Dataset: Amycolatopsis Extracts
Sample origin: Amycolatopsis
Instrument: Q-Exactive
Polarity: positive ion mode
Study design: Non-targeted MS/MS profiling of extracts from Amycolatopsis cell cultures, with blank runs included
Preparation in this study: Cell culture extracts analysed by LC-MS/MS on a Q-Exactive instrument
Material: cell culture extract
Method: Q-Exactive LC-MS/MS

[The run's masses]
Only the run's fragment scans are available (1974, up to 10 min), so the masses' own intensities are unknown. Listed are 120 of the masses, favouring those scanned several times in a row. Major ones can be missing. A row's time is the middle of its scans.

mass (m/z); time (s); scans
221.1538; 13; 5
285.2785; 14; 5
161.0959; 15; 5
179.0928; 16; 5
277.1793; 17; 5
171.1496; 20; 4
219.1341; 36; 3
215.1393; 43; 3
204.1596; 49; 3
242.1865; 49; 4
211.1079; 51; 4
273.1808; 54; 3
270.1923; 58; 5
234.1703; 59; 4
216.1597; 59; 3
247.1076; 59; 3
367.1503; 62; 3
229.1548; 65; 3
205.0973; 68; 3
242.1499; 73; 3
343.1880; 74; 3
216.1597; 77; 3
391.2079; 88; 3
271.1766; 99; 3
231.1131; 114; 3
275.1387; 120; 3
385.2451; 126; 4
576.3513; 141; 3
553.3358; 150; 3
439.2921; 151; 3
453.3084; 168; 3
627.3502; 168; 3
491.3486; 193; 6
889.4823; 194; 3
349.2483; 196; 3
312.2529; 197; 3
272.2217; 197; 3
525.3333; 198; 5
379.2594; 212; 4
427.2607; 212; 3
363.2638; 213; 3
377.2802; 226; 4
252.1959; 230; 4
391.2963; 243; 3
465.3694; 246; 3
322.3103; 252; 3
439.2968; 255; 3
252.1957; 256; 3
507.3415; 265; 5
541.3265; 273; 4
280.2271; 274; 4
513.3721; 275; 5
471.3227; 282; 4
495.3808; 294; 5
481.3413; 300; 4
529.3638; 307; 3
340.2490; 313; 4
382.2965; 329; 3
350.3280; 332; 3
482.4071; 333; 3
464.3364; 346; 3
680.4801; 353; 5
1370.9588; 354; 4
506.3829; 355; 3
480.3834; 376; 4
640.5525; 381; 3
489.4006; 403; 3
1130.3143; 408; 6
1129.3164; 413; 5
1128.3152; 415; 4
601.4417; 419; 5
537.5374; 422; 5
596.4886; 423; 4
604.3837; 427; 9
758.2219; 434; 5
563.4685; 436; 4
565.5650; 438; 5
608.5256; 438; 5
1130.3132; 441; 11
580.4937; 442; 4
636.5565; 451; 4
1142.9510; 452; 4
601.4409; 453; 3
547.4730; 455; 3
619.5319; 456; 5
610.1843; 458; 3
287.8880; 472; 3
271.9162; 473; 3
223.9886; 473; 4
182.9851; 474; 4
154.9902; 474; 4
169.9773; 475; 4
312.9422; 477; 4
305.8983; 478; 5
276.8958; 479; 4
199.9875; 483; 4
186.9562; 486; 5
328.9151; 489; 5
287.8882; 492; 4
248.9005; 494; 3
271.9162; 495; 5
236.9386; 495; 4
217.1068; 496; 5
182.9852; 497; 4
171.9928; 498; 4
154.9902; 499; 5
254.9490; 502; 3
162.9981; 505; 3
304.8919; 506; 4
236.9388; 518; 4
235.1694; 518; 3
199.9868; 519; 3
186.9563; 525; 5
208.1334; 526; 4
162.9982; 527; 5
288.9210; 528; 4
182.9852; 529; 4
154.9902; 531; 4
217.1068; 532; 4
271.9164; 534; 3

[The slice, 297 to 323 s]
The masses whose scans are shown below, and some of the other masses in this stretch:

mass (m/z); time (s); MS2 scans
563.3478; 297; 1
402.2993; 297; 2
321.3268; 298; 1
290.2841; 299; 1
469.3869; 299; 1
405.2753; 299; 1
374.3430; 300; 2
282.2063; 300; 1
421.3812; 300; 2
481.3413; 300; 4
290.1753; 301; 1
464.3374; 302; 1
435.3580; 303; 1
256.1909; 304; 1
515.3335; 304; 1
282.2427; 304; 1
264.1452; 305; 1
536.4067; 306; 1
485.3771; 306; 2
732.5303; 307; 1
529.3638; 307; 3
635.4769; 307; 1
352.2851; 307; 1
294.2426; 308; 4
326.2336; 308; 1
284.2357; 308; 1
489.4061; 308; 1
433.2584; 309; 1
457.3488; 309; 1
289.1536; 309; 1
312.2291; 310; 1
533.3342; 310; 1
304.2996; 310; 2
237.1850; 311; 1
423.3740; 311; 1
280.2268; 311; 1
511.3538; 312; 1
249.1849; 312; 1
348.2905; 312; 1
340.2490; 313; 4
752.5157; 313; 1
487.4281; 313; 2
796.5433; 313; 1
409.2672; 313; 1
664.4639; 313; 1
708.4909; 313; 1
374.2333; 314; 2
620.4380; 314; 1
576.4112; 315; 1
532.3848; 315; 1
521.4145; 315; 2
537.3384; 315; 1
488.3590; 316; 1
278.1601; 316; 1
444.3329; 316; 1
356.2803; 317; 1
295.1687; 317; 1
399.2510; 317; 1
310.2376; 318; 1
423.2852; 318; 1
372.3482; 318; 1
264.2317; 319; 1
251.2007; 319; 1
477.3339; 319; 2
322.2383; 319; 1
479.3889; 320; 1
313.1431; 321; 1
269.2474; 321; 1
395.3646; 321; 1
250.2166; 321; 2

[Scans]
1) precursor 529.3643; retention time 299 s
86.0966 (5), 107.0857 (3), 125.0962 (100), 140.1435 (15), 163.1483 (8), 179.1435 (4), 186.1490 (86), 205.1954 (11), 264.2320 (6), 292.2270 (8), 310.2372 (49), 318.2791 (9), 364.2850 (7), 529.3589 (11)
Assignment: C31H49N2O5+; most likely C31H48N2O5 as [M+H]+. No structure assigned.
Peak assignments:
- m/z 529.3589 precursor
- m/z 364.2850 C22H38NO3+
- m/z 318.2791 C21H36NO+
- m/z 310.2372 C18H32NO3+
- m/z 292.2270 C18H30NO2+
- m/z 264.2320 C17H30NO+
- m/z 205.1954 C15H25+
- m/z 186.1490 C10H20NO2+
- m/z 163.1483 C12H19+
- m/z 140.1435 C9H18N+
- m/z 125.0962 C8H13O+
- m/z 86.0966 C5H12N+

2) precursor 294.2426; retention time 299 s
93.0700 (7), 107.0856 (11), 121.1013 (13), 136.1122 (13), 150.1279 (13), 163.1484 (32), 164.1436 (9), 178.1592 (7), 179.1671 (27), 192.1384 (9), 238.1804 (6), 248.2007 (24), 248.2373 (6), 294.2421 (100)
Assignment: C18H32NO2+; most likely C18H31NO2 as [M+H]+. No structure assigned.
Peak assignments:
- m/z 294.2421 precursor
- m/z 248.2373 C17H30N+
- m/z 248.2007 C16H26NO+
- m/z 238.1804 C14H24NO2+
- m/z 192.1384 C12H18NO+
- m/z 178.1592 C12H20N+
- m/z 164.1436 C11H18N+
- m/z 163.1484 C12H19+
- m/z 150.1279 C10H16N+
- m/z 136.1122 C9H14N+
- m/z 121.1013 C9H13+
- m/z 107.0856 C8H11+
- m/z 93.0700 C7H9+

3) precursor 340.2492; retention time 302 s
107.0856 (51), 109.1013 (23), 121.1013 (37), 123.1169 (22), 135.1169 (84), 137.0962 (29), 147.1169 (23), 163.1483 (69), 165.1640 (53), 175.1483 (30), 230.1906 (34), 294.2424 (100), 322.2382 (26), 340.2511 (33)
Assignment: C19H34NO4+; most likely C19H33NO4 as [M+H]+. No structure assigned.
Peak assignments:
- m/z 340.2511 precursor
- m/z 322.2382 C19H32NO3+
- m/z 294.2424 C18H32NO2+
- m/z 230.1906 C16H24N+
- m/z 175.1483 C13H19+
- m/z 165.1640 C12H21+
- m/z 163.1483 C12H19+
- m/z 147.1169 C11H15+
- m/z 137.0962 C9H13O+
- m/z 135.1169 C10H15+
- m/z 123.1169 C9H15+
- m/z 121.1013 C9H13+
- m/z 109.1013 C8H13+
- m/z 107.0856 C8H11+

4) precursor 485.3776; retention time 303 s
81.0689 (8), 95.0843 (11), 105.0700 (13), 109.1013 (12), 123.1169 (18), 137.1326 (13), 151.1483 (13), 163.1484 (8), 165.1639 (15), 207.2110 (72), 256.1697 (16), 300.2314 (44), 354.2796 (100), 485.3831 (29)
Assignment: Small ions: 165.1639 C12H21+, 163.1484 C12H19+, 151.1483 C11H19+, 137.1326 C10H17+, 123.1169 C9H15+, 109.1013 C8H13+, 105.0700 C8H9+.

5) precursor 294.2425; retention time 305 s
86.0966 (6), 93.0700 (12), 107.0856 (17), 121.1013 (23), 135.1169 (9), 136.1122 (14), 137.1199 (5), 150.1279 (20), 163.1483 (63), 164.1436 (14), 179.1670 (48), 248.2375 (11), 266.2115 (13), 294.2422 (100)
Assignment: The ion is C18H32NO2+.
Peak assignments:
- m/z 294.2422 precursor
- m/z 266.2115 C16H28NO2+
- m/z 248.2375 C17H30N+
- m/z 164.1436 C11H18N+
- m/z 163.1483 C12H19+
- m/z 150.1279 C10H16N+
- m/z 136.1122 C9H14N+
- m/z 135.1169 C10H15+
- m/z 121.1013 C9H13+
- m/z 107.0856 C8H11+
- m/z 93.0700 C7H9+
- m/z 86.0966 C5H12N+

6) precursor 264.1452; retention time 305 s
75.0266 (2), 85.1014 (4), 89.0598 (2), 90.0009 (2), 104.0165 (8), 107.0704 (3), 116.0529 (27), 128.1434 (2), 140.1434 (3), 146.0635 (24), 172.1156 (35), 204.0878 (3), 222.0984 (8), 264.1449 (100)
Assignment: Tentative formulas, best first: C12H26NOS2+ 0.16. Neutral losses: C3H6 to 222.0984. Small ions: 140.1434 C9H18N+, 128.1434 C8H18N+, 107.0704 C4H11O3+, 89.0598 C4H9O2+, 85.1014 C6H13+.

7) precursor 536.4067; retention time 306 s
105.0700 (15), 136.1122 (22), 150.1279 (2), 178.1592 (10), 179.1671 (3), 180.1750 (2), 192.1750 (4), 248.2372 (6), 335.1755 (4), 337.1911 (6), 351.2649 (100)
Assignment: The ion is C30H54N3O5+. Another ion of the same compound would help confirm this.
Peak assignments:
- m/z 351.2649 C20H35N2O3+
- m/z 248.2372 C17H30N+
- m/z 192.1750 C13H22N+
- m/z 178.1592 C12H20N+
- m/z 136.1122 C9H14N+
- m/z 105.0700 C8H9+

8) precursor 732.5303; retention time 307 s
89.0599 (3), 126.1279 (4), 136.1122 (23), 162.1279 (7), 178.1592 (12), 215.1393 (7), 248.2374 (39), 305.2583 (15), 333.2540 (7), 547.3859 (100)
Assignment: Small ions: 162.1279 C11H16N+, 136.1122 C9H14N+.

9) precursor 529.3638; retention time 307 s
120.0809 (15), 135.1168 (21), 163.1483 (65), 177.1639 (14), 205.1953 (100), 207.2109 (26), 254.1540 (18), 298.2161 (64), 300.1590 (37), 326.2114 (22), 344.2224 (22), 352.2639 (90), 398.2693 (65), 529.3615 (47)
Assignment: The ion is C31H49N2O5+.
Peak assignments:
- m/z 529.3615 precursor
- m/z 398.2693 C25H36NO3+
- m/z 352.2639 C24H34NO+
- m/z 344.2224 C21H30NO3+
- m/z 326.2114 C21H28NO2+
- m/z 300.1590 C18H22NO3+
- m/z 298.2161 C20H28NO+
- m/z 254.1540 C17H20NO+
- m/z 207.2109 C15H27+
- m/z 205.1953 C15H25+
- m/z 177.1639 C13H21+
- m/z 163.1483 C12H19+
- m/z 135.1168 C10H15+
- m/z 120.0809 C8H10N+

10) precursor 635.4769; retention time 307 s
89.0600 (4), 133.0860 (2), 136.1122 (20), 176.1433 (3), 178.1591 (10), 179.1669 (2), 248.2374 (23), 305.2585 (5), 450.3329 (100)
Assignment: Tentative formulas, best first: C33H68N2O7P+ 0.12. Small ions: 136.1122 C9H14N+.

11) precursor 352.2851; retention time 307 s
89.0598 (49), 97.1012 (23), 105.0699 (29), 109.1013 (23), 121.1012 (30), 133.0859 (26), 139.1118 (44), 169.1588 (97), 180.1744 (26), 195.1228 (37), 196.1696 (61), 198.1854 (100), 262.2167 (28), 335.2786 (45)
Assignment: C21H38NO3+; most likely C21H37NO3 as [M+H]+. No structure assigned.
Peak assignments:
- m/z 262.2167 C17H28NO+
- m/z 198.1854 C12H24NO+
- m/z 196.1696 C12H22NO+
- m/z 180.1744 C12H22N+
- m/z 169.1588 C11H21O+
- m/z 139.1118 C9H15O+
- m/z 121.1012 C9H13+
- m/z 109.1013 C8H13+
- m/z 105.0699 C8H9+
- m/z 97.1012 C7H13+

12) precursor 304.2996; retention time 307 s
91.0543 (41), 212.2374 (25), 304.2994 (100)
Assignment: [M]+ of C21H38N; a weak lead is Benzododecinium, CCCCCCCCCCCC[N+](C)(C)Cc1ccccc1 or something close to it.
Peak assignments:
- m/z 304.2994 precursor
- m/z 212.2374 C14H30N+
- m/z 91.0543 C7H7+

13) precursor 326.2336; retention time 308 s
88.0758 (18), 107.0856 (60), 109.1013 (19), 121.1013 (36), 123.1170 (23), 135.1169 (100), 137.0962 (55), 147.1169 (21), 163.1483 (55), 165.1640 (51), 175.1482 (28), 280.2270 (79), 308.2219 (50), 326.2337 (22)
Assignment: C18H32NO4+; most likely C18H31NO4 as [M+H]+. No structure assigned.
Peak assignments:
- m/z 326.2337 precursor
- m/z 308.2219 C18H30NO3+
- m/z 280.2270 C17H30NO2+
- m/z 175.1482 C13H19+
- m/z 165.1640 C12H21+
- m/z 163.1483 C12H19+
- m/z 147.1169 C11H15+
- m/z 137.0962 C9H13O+
- m/z 135.1169 C10H15+
- m/z 123.1170 C9H15+
- m/z 121.1013 C9H13+
- m/z 109.1013 C8H13+
- m/z 107.0856 C8H11+
- m/z 88.0758 C4H10NO+

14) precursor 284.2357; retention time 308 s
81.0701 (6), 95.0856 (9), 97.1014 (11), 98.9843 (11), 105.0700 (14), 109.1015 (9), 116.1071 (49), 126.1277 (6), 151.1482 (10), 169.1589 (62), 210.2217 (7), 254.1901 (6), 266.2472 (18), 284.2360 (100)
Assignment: Small ions: 151.1482 C11H19+, 126.1277 C8H16N+, 109.1015 C8H13+, 105.0700 C8H9+, 97.1014 C7H13+, 95.0856 C7H11+, 81.0701 C6H9+.

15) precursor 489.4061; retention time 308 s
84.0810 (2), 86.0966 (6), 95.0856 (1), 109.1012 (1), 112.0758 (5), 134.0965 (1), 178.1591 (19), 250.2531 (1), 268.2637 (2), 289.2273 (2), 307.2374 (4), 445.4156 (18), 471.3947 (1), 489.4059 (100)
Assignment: The ion is C30H53N2O3+.
Peak assignments:
- m/z 489.4059 precursor
- m/z 471.3947 C30H51N2O2+
- m/z 445.4156 C29H53N2O+
- m/z 307.2374 C18H31N2O2+
- m/z 289.2273 C18H29N2O+
- m/z 268.2637 C17H34NO+
- m/z 250.2531 C17H32N+
- m/z 178.1591 C12H20N+
- m/z 134.0965 C9H12N+
- m/z 112.0758 C6H10NO+
- m/z 109.1012 C8H13+
- m/z 95.0856 C7H11+
- m/z 86.0966 C5H12N+
- m/z 84.0810 C5H10N+

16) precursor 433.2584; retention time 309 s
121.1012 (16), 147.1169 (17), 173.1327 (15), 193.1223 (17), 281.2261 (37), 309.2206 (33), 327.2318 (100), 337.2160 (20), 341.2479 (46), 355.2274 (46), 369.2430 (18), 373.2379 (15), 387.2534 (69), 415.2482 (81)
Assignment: The ion is C25H37O6+.
Peak assignments:
- m/z 415.2482 C25H35O5+
- m/z 387.2534 C24H35O4+
- m/z 373.2379 C23H33O4+
- m/z 369.2430 C24H33O3+
- m/z 355.2274 C23H31O3+
- m/z 341.2479 C23H33O2+
- m/z 337.2160 C23H29O2+
- m/z 327.2318 C22H31O2+
- m/z 309.2206 C22H29O+
- m/z 281.2261 C21H29+
- m/z 193.1223 C12H17O2+
- m/z 173.1327 C13H17+
- m/z 147.1169 C11H15+
- m/z 121.1012 C9H13+

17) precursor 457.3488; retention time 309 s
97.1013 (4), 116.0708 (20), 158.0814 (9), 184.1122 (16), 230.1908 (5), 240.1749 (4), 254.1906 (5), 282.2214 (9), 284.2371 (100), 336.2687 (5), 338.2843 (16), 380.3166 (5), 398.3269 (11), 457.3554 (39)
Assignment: Small ions: 158.0814 C7H12NO3+, 116.0708 C5H10NO2+.

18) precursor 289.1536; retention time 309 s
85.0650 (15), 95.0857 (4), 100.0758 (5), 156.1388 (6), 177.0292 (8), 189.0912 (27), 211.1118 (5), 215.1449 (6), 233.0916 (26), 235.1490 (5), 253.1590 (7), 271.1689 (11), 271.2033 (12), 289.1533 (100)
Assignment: Probably not a sample metabolite as such: calcium adduct ion, CaC10H28NO4Na+.

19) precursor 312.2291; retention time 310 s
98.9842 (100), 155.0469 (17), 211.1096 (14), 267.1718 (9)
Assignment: C14H35NO4P+; most likely C14H31O4P as [M+NH4]+. No structure assigned. Class: Organic phosphoric acids and derivatives.
Peak assignments:
- m/z 267.1718 C12H28O4P+
- m/z 211.1096 C8H20O4P+
- m/z 155.0469 C4H12O4P+
- m/z 98.9842 H4O4P+
Chance of each structure for C14H31O4P [M+NH4]+:
- dibutyl hexyl phosphate, CCCCCCOP(=O)(OCCCC)OCCCC 0.11
- butyl ethyl octyl phosphate, CCCCCCCCOP(=O)(OCC)OCCCC 0.04
- none of these 0.85

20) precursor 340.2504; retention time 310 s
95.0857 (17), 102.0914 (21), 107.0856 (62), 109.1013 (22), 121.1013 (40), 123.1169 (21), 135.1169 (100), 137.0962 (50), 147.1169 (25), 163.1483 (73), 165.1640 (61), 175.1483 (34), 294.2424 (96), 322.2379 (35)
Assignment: C19H34NO4+; most likely C19H33NO4 as [M+H]+. No structure assigned.
Peak assignments:
- m/z 322.2379 C19H32NO3+
- m/z 294.2424 C18H32NO2+
- m/z 175.1483 C13H19+
- m/z 165.1640 C12H21+
- m/z 163.1483 C12H19+
- m/z 147.1169 C11H15+
- m/z 137.0962 C9H13O+
- m/z 135.1169 C10H15+
- m/z 123.1169 C9H15+
- m/z 121.1013 C9H13+
- m/z 109.1013 C8H13+
- m/z 107.0856 C8H11+
- m/z 102.0914 C5H12NO+
- m/z 95.0857 C7H11+

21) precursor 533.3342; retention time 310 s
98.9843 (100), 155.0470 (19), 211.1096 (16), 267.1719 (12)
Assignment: The ion is C24H55O8P2+.
Peak assignments:
- m/z 267.1719 C12H28O4P+
- m/z 211.1096 C8H20O4P+
- m/z 155.0470 C4H12O4P+
- m/z 98.9843 H4O4P+

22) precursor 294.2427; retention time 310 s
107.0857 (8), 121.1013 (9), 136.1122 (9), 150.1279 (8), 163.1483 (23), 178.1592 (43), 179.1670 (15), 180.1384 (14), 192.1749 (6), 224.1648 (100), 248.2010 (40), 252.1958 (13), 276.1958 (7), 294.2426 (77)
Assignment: The ion is C18H32NO2+.
Peak assignments:
- m/z 294.2426 precursor
- m/z 252.1958 C15H26NO2+
- m/z 248.2010 C16H26NO+
- m/z 224.1648 C13H22NO2+
- m/z 192.1749 C13H22N+
- m/z 180.1384 C11H18NO+
- m/z 178.1592 C12H20N+
- m/z 163.1483 C12H19+
- m/z 150.1279 C10H16N+
- m/z 136.1122 C9H14N+
- m/z 121.1013 C9H13+
- m/z 107.0857 C8H11+

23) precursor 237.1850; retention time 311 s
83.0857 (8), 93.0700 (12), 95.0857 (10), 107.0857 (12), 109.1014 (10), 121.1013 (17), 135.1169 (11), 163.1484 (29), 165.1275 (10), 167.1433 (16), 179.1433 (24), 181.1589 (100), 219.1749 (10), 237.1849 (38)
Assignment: The ion is C15H25O2+.
Peak assignments:
- m/z 237.1849 precursor
- m/z 219.1749 C15H23O+
- m/z 181.1589 C12H21O+
- m/z 179.1433 C12H19O+
- m/z 167.1433 C11H19O+
- m/z 165.1275 C11H17O+
- m/z 163.1484 C12H19+
- m/z 135.1169 C10H15+
- m/z 121.1013 C9H13+
- m/z 109.1014 C8H13+
- m/z 107.0857 C8H11+
- m/z 95.0857 C7H11+
- m/z 93.0700 C7H9+
- m/z 83.0857 C6H11+

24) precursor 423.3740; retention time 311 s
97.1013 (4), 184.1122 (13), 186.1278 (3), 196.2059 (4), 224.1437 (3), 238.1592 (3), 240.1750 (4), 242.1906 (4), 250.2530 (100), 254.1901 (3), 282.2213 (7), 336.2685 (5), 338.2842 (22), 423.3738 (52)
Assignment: Ion formula probably C29H47N2+.
Peak assignments:
- m/z 423.3738 precursor
- m/z 338.2842 C24H36N+
- m/z 336.2685 C24H34N+
- m/z 282.2213 C20H28N+
- m/z 250.2530 C17H32N+
- m/z 242.1906 C17H24N+
- m/z 196.2059 C13H26N+
- m/z 184.1122 C13H14N+
- m/z 97.1013 C7H13+

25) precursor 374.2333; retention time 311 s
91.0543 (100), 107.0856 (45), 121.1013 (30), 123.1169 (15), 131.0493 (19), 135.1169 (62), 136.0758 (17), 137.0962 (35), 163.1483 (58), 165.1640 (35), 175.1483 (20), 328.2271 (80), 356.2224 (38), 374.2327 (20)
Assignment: C22H32NO4+; most likely C22H31NO4 as [M+H]+. No structure assigned.
Peak assignments:
- m/z 374.2327 precursor
- m/z 356.2224 C22H30NO3+
- m/z 328.2271 C21H30NO2+
- m/z 175.1483 C13H19+
- m/z 165.1640 C12H21+
- m/z 163.1483 C12H19+
- m/z 137.0962 C9H13O+
- m/z 136.0758 C8H10NO+
- m/z 135.1169 C10H15+
- m/z 131.0493 C9H7O+
- m/z 123.1169 C9H15+
- m/z 121.1013 C9H13+
- m/z 107.0856 C8H11+
- m/z 91.0543 C7H7+

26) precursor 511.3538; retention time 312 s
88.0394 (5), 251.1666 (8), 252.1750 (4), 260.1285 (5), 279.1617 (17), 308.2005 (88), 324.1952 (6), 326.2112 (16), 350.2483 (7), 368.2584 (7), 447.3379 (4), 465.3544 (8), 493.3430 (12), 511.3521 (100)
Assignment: Ion formula probably C31H47N2O4+.
Peak assignments:
- m/z 511.3521 precursor
- m/z 493.3430 C31H45N2O3+
- m/z 447.3379 C30H43N2O+
- m/z 368.2584 C24H34NO2+
- m/z 350.2483 C24H32NO+
- m/z 326.2112 C21H28NO2+
- m/z 324.1952 C21H26NO2+
- m/z 308.2005 C21H26NO+
- m/z 279.1617 C19H21NO+•
- m/z 260.1285 C15H18NO3+
- m/z 252.1750 C18H22N+
- m/z 88.0394 C3H6NO2+

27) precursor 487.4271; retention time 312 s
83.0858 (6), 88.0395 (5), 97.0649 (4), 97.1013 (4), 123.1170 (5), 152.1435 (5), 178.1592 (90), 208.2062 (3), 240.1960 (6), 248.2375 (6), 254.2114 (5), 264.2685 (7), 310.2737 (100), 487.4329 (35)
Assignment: Tentative formulas, best first: C31H55N2O2+ 0.52. Top candidate: [M+H]+ of C31H54N2O2. Under C31H55N2O2+: fragment formulas: 310.2737 C19H36NO2+, 264.2685 C18H34N+, 254.2114 C15H28NO2+, 248.2375 C17H30N+, 240.1960 C14H26NO2+, 178.1592 C12H20N+, 152.1435 C10H18N+, 123.1170 C9H15+, 97.0649 C6H9O+, 88.0395 C3H6NO2+, 83.0858 C6H11+.

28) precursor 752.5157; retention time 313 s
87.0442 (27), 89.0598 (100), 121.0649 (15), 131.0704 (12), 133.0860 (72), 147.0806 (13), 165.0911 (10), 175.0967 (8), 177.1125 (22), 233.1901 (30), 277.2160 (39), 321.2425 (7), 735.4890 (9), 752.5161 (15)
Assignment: Tentatively CC(C)(C)CC(C)(C)c1ccc(OCCOCCOCCOCCOCCOCCOCCOCCOCCOCCOCCOCCO)cc1 (C38H70O13, [M+NH4]+).
Peak assignments:
- m/z 752.5161 precursor
- m/z 735.4890 C38H71O13+
- m/z 321.2425 C20H33O3+
- m/z 277.2160 C18H29O2+
- m/z 233.1901 C16H25O+
- m/z 177.1125 C8H17O4+
- m/z 175.0967 C8H15O4+
- m/z 165.0911 C10H13O2+
- m/z 147.0806 C10H11O+
- m/z 133.0860 C6H13O3+
- m/z 131.0704 C6H11O3+
- m/z 121.0649 C8H9O+
- m/z 89.0598 C4H9O2+
- m/z 87.0442 C4H7O2+
Chance of each structure for C38H70O13 [M+NH4]+:
- CC(C)(C)CC(C)(C)c1ccc(OCCOCCOCCOCCOCCOCCOCCOCCOCCOCCOCCOCCO)cc1 0.59
- CCCCCCCCc1ccc(OCCOCCOCCOCCOCCOCCOCCOCCOCCOCCOCCOCCO)cc1 0.08
- none of these 0.33

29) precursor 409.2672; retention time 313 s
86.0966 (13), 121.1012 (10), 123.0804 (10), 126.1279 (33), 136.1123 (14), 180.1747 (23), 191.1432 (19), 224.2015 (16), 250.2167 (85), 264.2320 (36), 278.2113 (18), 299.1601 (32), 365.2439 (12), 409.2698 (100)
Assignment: Small ions: 136.1123 C9H14N+, 126.1279 C8H16N+, 121.1012 C9H13+, 86.0966 C5H12N+.

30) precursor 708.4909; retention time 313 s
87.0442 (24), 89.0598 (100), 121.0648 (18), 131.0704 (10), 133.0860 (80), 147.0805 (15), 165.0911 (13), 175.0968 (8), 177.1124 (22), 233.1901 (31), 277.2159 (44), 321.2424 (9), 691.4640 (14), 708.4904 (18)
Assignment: Tentatively Octoxynol-11, CC(C)(C)CC(C)(C)c1ccc(OCCOCCOCCOCCOCCOCCOCCOCCOCCOCCOCCO)cc1 (C36H66O12, [M+NH4]+).
Peak assignments:
- m/z 708.4904 precursor
- m/z 691.4640 C36H67O12+
- m/z 321.2424 C20H33O3+
- m/z 277.2159 C18H29O2+
- m/z 233.1901 C16H25O+
- m/z 177.1124 C8H17O4+
- m/z 175.0968 C8H15O4+
- m/z 165.0911 C10H13O2+
- m/z 147.0805 C10H11O+
- m/z 133.0860 C6H13O3+
- m/z 131.0704 C6H11O3+
- m/z 121.0648 C8H9O+
- m/z 89.0598 C4H9O2+
- m/z 87.0442 C4H7O2+
Chance of each structure for C36H66O12 [M+NH4]+:
- Octoxynol-11, CC(C)(C)CC(C)(C)c1ccc(OCCOCCOCCOCCOCCOCCOCCOCCOCCOCCOCCO)cc1 0.63
- CCCCCCCCc1ccc(OCCOCCOCCOCCOCCOCCOCCOCCOCCOCCOCCO)cc1 0.03
- none of these 0.34

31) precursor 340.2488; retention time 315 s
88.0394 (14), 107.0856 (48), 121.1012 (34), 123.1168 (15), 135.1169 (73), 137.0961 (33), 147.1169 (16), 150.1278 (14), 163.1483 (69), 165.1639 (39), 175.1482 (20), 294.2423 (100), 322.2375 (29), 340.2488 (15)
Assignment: C19H34NO4+; most likely C19H33NO4 as [M+H]+. No structure assigned.
Peak assignments:
- m/z 340.2488 precursor
- m/z 322.2375 C19H32NO3+
- m/z 294.2423 C18H32NO2+
- m/z 175.1482 C13H19+
- m/z 165.1639 C12H21+
- m/z 163.1483 C12H19+
- m/z 150.1278 C10H16N+
- m/z 147.1169 C11H15+
- m/z 137.0961 C9H13O+
- m/z 135.1169 C10H15+
- m/z 123.1168 C9H15+
- m/z 121.1012 C9H13+
- m/z 107.0856 C8H11+
- m/z 88.0394 C3H6NO2+

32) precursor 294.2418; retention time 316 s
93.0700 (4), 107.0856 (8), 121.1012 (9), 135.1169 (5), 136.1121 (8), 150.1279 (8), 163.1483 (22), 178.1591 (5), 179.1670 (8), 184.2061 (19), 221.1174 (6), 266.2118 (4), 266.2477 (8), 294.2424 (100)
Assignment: Ion formula probably C18H32NO2+.
Peak assignments:
- m/z 294.2424 precursor
- m/z 266.2477 C17H32NO+
- m/z 266.2118 C16H28NO2+
- m/z 184.2061 C12H26N+
- m/z 178.1591 C12H20N+
- m/z 163.1483 C12H19+
- m/z 150.1279 C10H16N+
- m/z 136.1121 C9H14N+
- m/z 135.1169 C10H15+
- m/z 121.1012 C9H13+
- m/z 107.0856 C8H11+
- m/z 93.0700 C7H9+

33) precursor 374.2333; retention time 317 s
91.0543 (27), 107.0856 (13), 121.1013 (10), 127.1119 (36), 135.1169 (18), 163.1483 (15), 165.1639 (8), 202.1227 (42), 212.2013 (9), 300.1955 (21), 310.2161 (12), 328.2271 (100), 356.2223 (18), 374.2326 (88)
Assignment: C22H32NO4+; most likely C22H31NO4 as [M+H]+. No structure assigned.
Peak assignments:
- m/z 374.2326 precursor
- m/z 356.2223 C22H30NO3+
- m/z 328.2271 C21H30NO2+
- m/z 310.2161 C21H28NO+
- m/z 300.1955 C19H26NO2+
- m/z 212.2013 C13H26NO+
- m/z 202.1227 C13H16NO+
- m/z 165.1639 C12H21+
- m/z 163.1483 C12H19+
- m/z 135.1169 C10H15+
- m/z 127.1119 C8H15O+
- m/z 121.1013 C9H13+
- m/z 107.0856 C8H11+
- m/z 91.0543 C7H7+

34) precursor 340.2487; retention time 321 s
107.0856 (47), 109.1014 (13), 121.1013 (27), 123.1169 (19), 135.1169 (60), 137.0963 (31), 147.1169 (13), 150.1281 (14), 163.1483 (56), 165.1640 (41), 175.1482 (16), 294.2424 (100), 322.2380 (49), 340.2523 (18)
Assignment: C19H34NO4+; most likely C19H33NO4 as [M+H]+. No structure assigned.
Peak assignments:
- m/z 340.2523 precursor
- m/z 322.2380 C19H32NO3+
- m/z 294.2424 C18H32NO2+
- m/z 175.1482 C13H19+
- m/z 165.1640 C12H21+
- m/z 163.1483 C12H19+
- m/z 150.1281 C10H16N+
- m/z 147.1169 C11H15+
- m/z 137.0963 C9H13O+
- m/z 135.1169 C10H15+
- m/z 123.1169 C9H15+
- m/z 121.1013 C9H13+
- m/z 109.1014 C8H13+
- m/z 107.0856 C8H11+

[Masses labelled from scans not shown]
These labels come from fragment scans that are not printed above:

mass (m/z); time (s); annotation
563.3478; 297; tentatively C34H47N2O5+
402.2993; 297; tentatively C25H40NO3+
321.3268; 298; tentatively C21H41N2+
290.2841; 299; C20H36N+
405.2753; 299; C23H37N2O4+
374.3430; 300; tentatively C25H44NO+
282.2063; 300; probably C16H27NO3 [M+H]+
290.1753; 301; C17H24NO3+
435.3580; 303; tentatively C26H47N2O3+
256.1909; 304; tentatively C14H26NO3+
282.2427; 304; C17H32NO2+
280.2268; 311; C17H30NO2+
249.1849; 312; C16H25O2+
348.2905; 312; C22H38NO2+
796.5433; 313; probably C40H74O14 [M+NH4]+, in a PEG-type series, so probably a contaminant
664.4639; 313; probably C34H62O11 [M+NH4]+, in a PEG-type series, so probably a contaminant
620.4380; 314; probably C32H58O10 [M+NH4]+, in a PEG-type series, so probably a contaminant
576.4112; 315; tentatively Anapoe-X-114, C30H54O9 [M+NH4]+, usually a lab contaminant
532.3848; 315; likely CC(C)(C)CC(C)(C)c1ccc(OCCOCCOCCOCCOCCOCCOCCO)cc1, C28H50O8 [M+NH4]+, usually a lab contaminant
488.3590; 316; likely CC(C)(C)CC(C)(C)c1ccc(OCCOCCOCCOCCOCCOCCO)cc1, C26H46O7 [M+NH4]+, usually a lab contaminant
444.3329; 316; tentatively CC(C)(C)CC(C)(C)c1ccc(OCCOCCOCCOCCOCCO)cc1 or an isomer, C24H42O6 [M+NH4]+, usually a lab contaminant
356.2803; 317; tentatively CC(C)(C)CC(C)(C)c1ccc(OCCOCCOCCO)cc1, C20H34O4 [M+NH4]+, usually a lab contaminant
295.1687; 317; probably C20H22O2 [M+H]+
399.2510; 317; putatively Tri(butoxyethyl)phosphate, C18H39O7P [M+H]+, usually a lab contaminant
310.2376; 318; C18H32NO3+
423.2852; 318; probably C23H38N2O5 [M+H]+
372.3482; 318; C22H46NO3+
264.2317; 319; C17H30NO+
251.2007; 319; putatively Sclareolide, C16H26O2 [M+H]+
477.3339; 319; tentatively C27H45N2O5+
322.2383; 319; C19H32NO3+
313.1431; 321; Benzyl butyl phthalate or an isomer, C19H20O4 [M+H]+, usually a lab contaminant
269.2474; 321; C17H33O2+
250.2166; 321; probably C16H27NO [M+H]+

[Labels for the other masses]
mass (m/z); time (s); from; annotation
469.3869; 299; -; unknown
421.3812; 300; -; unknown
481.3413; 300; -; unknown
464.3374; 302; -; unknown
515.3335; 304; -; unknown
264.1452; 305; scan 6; unknown
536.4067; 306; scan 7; probably C30H54N3O5+
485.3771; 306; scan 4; unknown
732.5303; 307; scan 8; unknown
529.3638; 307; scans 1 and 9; probably C31H48N2O5 [M+H]+
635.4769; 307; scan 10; unknown
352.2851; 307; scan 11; probably C21H37NO3 [M+H]+
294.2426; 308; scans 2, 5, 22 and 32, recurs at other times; probably C18H31NO2 [M+H]+ (perhaps background, or a peak's tail)
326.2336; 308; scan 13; probably C18H31NO4 [M+H]+
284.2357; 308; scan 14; unknown
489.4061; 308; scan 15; C30H53N2O3+
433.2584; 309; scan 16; C25H37O6+
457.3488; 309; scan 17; unknown
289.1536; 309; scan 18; probably a calcium adduct ion
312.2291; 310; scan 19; probably C14H31O4P [M+NH4]+
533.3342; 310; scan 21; C24H55O8P2+
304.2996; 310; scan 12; tentatively Benzododecinium or an isomer, C21H38N [M]+, usually a lab contaminant
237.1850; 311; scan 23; C15H25O2+
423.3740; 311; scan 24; tentatively C29H47N2+
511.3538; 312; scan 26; tentatively C31H47N2O4+
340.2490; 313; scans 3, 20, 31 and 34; probably C19H33NO4 [M+H]+
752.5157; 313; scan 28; tentatively CC(C)(C)CC(C)(C)c1ccc(OCCOCCOCCOCCOCCOCCOCCOCCOCCOCCOCCOCCO)cc1, C38H70O13 [M+NH4]+, usually a lab contaminant
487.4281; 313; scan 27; unknown
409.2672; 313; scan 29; unknown
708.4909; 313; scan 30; tentatively Octoxynol-11, C36H66O12 [M+NH4]+, usually a lab contaminant
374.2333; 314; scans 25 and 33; probably C22H31NO4 [M+H]+
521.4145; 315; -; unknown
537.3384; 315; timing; probably [M+Na]+ of the molecule that gives 532.3848 (C28H50O8), usually a lab contaminant
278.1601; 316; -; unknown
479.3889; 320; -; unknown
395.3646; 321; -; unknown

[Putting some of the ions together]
- At 315 s, 2 masses probably come from one molecule, likely CC(C)(C)CC(C)(C)c1ccc(OCCOCCOCCOCCOCCOCCOCCO)cc1 (C28H50O8), usually a lab contaminant: 532.3848 [M+NH4]+ and 537.3384 [M+Na]+.